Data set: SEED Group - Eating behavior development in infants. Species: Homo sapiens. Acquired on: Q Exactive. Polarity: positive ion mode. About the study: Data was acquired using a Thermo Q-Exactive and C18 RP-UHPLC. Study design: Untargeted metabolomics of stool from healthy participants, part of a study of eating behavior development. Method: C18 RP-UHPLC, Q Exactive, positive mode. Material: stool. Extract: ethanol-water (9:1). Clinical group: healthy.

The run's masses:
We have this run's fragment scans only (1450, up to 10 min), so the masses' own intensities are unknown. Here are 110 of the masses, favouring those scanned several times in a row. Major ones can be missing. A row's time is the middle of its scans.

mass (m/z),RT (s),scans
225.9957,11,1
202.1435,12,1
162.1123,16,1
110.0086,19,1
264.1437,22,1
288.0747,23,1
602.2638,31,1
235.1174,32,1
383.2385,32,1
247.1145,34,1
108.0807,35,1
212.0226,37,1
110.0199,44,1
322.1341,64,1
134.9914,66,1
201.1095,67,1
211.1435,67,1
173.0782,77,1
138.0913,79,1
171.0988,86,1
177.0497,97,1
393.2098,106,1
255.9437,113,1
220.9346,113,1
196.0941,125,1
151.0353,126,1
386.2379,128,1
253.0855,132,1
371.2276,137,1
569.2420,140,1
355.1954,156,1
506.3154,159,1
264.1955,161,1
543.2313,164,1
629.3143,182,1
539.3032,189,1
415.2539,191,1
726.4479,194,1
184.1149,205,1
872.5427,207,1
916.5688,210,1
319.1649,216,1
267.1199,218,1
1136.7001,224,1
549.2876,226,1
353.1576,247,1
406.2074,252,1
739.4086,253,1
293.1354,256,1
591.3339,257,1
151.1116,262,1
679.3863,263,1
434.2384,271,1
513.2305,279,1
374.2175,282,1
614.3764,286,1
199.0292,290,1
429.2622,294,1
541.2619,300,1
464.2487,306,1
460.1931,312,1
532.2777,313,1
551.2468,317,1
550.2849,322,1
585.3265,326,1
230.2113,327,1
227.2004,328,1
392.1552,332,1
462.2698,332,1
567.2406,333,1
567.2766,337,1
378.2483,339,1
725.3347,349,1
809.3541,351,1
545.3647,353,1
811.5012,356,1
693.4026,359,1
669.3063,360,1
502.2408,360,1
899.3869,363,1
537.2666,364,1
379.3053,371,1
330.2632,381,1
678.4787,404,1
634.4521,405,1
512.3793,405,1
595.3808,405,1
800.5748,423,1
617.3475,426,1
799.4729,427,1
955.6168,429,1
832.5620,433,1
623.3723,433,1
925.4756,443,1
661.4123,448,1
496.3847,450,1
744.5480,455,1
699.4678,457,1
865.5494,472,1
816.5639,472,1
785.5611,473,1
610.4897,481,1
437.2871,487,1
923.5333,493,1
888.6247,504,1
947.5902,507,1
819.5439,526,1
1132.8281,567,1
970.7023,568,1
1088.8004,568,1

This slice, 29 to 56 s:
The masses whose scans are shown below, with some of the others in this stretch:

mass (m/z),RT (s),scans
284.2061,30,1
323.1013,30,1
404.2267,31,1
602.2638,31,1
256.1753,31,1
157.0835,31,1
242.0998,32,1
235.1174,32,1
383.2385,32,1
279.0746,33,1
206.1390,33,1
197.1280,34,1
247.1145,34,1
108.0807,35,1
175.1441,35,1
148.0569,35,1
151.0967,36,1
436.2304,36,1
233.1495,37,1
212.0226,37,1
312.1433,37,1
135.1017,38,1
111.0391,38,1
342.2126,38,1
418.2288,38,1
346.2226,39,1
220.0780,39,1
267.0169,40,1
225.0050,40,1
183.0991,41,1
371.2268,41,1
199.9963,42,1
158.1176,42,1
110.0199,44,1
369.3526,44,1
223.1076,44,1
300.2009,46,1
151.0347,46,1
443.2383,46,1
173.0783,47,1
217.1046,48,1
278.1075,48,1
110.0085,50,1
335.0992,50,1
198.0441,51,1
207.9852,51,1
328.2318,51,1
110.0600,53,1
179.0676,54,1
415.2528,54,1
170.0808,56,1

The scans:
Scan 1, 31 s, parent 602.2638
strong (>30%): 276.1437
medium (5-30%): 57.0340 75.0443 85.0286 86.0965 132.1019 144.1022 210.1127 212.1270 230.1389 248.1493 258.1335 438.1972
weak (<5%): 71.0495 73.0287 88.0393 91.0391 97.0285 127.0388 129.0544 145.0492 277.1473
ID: Likely formula C24H43NO16 ([M+H]+, ion C24H44NO16+). (p = 0.81).
Assigned peaks: 438.1972 C18H32NO11+ (loss of C6H12O5) | 276.1437 C12H22NO6+ | 258.1335 C12H20NO5+ | 248.1493 C11H22NO5+ | 230.1389 C11H20NO4+ | 212.1270 C11H18NO3+ | 210.1127 C11H16NO3+ | 145.0492 C6H9O4+ | 144.1022 C7H14NO2+ | 132.1019 C6H14NO2+ | 127.0388 C6H7O3+ | 97.0285 C5H5O2+ | 91.0391 C3H7O3+ | 88.0393 C3H6NO2+ | 86.0965 C5H12N+ | 85.0286 C4H5O2+ | 75.0443 C3H7O2+ | 57.0340 C3H5O+

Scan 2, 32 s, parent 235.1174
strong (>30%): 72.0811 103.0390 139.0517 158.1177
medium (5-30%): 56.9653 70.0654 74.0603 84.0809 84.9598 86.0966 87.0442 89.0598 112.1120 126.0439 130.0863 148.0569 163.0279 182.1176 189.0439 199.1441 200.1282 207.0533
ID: Neutral losses: C6H10O4 to 89.0598. Fragments with one fitting formula: 158.1177 C8H16NO2+, 130.0863 C6H12NO2+, 112.1120 C7H14N+, 103.0390 C4H7O3+, 89.0598 C4H9O2+, 87.0442 C4H7O2+, 86.0966 C5H12N+, 84.0809 C5H10N+, 74.0603 C3H8NO+, 72.0811 C4H10N+, 70.0654 C4H8N+.

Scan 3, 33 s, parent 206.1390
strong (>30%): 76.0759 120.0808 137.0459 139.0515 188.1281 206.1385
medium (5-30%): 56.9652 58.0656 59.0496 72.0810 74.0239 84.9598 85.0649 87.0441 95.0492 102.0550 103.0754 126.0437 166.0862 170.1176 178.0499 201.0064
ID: Tentatively Dexpanthenol, CC(C)(CO)C(O)C(=O)NCCCO (C9H19NO4, [M+H]+). (p = 0.58). Class: Fatty Acyls.
Possible structures for C9H19NO4 [M+H]+ (probability): Dexpanthenol, CC(C)(CO)C(O)C(=O)NCCCO (0.58) | none of these (0.42)
Assigned peaks: 206.1385 C9H20NO4+ (precursor) | 188.1281 C9H18NO3+ (loss of H2O) | 170.1176 C9H16NO2+ (loss of 2 H2O) | 120.0808 C8H10N+ | 103.0754 C5H11O2+ (loss of C4H9NO2) | 102.0550 C4H8NO2+ (loss of C5H12O2) | 95.0492 C6H7O+ | 87.0441 C4H7O2+ (loss of C5H13NO2) | 85.0649 C5H9O+ (loss of C4H11NO3) | 76.0759 C3H10NO+ (loss of C6H10O3) | 74.0239 C2H4NO2+ (loss of C7H16O2) | 72.0810 C4H10N+ (loss of C5H10O4) | 59.0496 C3H7O+ (loss of C6H13NO3) | 58.0656 C3H8N+ (loss of C6H12O4)

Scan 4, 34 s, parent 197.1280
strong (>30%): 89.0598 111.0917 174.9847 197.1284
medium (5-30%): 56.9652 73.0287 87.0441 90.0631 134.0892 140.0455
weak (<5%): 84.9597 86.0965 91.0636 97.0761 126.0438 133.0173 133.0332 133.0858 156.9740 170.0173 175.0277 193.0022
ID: Tentative composition C10H17N2O2+.

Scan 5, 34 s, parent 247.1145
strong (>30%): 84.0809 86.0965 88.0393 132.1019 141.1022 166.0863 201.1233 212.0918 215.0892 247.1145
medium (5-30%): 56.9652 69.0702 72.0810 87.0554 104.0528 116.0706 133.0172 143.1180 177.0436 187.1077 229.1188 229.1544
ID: Neutral losses: CH4O to 215.0892. Fragments with one fitting formula: 69.0702 C5H9+.

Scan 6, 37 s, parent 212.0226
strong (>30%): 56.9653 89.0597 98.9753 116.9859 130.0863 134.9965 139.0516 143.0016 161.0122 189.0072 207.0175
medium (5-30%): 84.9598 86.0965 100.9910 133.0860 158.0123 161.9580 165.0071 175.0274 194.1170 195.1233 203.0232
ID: Likely calcium adduct ion: CaC7H10NO4+. (p = 0.73)

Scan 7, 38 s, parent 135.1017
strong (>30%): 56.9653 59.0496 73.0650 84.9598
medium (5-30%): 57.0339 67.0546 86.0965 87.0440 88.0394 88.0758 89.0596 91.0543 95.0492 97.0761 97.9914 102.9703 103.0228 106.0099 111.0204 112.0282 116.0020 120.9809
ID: Fragments with one fitting formula: 89.0596 C4H9O2+, 88.0758 C4H10NO+, 86.0965 C5H12N+, 73.0650 C4H9O+, 59.0496 C3H7O+.

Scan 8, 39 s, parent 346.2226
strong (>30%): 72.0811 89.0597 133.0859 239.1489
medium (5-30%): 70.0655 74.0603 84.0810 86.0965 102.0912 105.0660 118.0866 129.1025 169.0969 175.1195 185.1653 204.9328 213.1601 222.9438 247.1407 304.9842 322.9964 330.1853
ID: Candidate ion formulas, none certain: C17H32NO6+ 0.56. Under C17H32NO6+: fragments: 239.1489 C10H23O6+, 118.0866 C5H12NO2+, 102.0912 C5H12NO+, 89.0597 C4H9O2+, 86.0965 C5H12N+, 84.0810 C5H10N+, 74.0603 C3H8NO+, 72.0811 C4H10N+, 70.0655 C4H8N+.

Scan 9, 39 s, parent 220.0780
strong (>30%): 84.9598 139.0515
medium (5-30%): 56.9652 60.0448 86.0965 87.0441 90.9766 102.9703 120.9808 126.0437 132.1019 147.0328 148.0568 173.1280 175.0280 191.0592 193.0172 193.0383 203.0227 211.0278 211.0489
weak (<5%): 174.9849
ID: Fragments with one fitting formula: 60.0448 C2H6NO+.

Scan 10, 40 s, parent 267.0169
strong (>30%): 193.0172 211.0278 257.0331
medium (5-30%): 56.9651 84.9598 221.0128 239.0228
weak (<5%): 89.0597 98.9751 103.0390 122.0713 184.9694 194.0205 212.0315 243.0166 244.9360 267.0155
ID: Likely metal adduct ion. (p = 0.89)

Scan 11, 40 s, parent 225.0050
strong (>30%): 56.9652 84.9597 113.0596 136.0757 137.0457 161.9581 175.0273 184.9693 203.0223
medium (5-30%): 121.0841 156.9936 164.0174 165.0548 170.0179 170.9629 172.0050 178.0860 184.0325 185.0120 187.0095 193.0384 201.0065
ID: No annotation.

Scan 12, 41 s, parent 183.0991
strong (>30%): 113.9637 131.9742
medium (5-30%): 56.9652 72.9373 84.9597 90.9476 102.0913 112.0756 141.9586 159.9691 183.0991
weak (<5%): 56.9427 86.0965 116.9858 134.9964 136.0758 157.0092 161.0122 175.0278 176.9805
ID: Likely inorganic or metal-containing ion. (p = 0.80)

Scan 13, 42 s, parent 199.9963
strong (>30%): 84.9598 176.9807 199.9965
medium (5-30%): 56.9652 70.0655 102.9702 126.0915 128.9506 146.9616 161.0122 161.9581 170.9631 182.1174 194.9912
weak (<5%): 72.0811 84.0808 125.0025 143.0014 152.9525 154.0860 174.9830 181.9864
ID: Likely inorganic or metal-containing ion. (p = 0.80)

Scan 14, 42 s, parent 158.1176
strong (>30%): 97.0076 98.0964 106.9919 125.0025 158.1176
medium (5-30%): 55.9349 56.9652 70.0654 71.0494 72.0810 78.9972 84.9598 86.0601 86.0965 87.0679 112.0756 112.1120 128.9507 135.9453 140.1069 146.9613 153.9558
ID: Likely formula C8H15NO2 ([M+H]+, ion C8H16NO2+). Some main peaks are unassigned, so the spectrum may be mixed.

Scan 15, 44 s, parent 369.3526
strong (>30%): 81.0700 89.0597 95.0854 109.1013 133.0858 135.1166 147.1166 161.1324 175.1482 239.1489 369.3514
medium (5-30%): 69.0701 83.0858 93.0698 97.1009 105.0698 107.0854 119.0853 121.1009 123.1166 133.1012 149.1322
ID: Fragments with one fitting formula: 161.1324 C12H17+, 149.1322 C11H17+, 147.1166 C11H15+, 135.1166 C10H15+, 123.1166 C9H15+, 121.1009 C9H13+, 119.0853 C9H11+, 109.1013 C8H13+, 107.0854 C8H11+, 105.0698 C8H9+, 97.1009 C7H13+, 95.0854 C7H11+, 93.0698 C7H9+, 89.0597 C4H9O2+, 83.0858 C6H11+, 81.0700 C6H9+, 69.0701 C5H9+.

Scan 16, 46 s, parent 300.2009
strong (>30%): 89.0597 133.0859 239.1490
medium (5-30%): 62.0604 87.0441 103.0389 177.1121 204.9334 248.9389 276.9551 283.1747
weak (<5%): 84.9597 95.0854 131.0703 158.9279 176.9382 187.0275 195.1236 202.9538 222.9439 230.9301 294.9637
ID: [M+NH4]+ of C12H26O7, probably Hexaethylene glycol, OCCOCCOCCOCCOCCOCCO. (p = 0.90). Class: Organooxygen compounds.
Possible structures for C12H26O7 [M+NH4]+ (probability): Hexaethylene glycol, OCCOCCOCCOCCOCCOCCO (0.90) | none of these (0.10)
Assigned peaks: 283.1747 C12H27O7+ (loss of NH3) | 239.1490 C10H23O6+ from *OCCOCCOCCOCCOCCO | 103.0389 C4H7O3+ | 89.0597 C4H9O2+ from *CCOCCO | 87.0441 C4H7O2+

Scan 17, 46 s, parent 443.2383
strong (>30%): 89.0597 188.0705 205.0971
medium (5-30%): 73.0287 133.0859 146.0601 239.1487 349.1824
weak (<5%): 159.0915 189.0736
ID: Fragments with one fitting formula: 89.0597 C4H9O2+, 73.0287 C3H5O2+. Candidate ion formulas, none certain: C21H35N2O8+ 0.46.

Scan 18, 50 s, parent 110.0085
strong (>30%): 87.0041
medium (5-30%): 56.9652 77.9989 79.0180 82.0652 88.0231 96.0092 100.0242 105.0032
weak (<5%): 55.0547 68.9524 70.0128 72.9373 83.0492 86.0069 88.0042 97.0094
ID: Likely magnesium adduct ion: MgC3H4NO2+. (p = 0.94)

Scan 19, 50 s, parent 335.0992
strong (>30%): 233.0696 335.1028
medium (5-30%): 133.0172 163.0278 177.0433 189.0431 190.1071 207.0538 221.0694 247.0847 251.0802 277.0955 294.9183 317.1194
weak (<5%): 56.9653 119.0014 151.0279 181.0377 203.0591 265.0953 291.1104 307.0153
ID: Likely metal adduct ion. (p = 0.61)

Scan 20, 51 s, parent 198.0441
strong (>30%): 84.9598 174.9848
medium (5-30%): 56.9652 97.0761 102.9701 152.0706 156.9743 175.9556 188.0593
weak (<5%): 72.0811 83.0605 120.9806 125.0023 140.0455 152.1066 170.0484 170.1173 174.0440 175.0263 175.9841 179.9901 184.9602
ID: Likely calcium adduct ion: CaC7H12NO3+. (p = 0.57)

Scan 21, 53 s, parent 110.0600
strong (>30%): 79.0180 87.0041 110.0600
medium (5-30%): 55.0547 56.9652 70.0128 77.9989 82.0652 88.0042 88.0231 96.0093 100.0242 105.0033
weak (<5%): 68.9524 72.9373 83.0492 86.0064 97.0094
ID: Tentative composition C6H8NO+. This scan alone may not settle the call. Some main peaks are unassigned, so the spectrum may be mixed.

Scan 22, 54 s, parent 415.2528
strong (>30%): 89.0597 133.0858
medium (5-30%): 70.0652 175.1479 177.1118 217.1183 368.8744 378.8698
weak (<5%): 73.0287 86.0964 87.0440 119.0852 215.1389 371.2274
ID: [M+H]+ of C18H38O10; probably Nonaethylene glycol, OCCOCCOCCOCCOCCOCCOCCOCCOCCO or a near isomer. (p = 0.78). Class: Organooxygen compounds.
Possible structures for C18H38O10 [M+H]+ (probability): Nonaethylene glycol, OCCOCCOCCOCCOCCOCCOCCOCCOCCO (0.42) | none of these (0.58)
Assigned peaks: 177.1118 C8H17O4+ | 175.1479 C13H19+ | 89.0597 C4H9O2+ | 87.0440 C4H7O2+

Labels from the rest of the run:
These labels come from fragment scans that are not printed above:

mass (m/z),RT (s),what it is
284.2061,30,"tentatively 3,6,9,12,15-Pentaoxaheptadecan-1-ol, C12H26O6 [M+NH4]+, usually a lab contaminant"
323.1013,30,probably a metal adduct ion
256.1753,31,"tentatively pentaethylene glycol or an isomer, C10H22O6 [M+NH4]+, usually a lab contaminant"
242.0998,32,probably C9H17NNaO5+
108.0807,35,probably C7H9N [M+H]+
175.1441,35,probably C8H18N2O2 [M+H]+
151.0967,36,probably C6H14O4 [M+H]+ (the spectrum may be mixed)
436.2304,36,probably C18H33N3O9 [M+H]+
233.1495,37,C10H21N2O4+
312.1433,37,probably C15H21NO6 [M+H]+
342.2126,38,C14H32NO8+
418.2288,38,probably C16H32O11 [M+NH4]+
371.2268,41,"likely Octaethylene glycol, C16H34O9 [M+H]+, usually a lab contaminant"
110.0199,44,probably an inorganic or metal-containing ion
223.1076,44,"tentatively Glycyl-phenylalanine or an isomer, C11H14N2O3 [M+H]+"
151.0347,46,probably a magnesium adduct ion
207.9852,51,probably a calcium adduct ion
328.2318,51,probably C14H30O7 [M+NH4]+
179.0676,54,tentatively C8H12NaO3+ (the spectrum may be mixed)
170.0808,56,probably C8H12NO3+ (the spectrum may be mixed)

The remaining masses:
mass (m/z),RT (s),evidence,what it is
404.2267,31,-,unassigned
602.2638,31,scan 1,probably C24H43NO16 [M+H]+
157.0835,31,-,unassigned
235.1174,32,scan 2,unassigned
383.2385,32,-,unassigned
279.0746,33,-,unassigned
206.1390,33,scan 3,"tentatively Dexpanthenol, C9H19NO4 [M+H]+"
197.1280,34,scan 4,tentatively C10H17N2O2+
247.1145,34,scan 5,unassigned
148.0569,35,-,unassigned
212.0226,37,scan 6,probably a calcium adduct ion
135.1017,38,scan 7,unassigned
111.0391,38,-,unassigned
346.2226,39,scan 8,unassigned
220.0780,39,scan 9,unassigned
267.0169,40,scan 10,probably a metal adduct ion
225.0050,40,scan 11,unassigned
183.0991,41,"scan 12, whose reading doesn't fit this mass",unassigned
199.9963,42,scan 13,probably an inorganic or metal-containing ion
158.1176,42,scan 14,probably C8H15NO2 [M+H]+ (the spectrum may be mixed)
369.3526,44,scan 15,unassigned
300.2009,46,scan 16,"likely Hexaethylene glycol, C12H26O7 [M+NH4]+, usually a lab contaminant"
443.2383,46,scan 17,unassigned
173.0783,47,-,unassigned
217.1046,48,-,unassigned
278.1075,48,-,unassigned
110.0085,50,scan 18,probably a magnesium adduct ion
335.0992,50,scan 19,probably a metal adduct ion
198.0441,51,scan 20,probably a calcium adduct ion
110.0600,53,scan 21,tentatively C6H8NO+ (the spectrum may be mixed)
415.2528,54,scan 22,"likely Nonaethylene glycol or an isomer, C18H38O10 [M+H]+, usually a lab contaminant"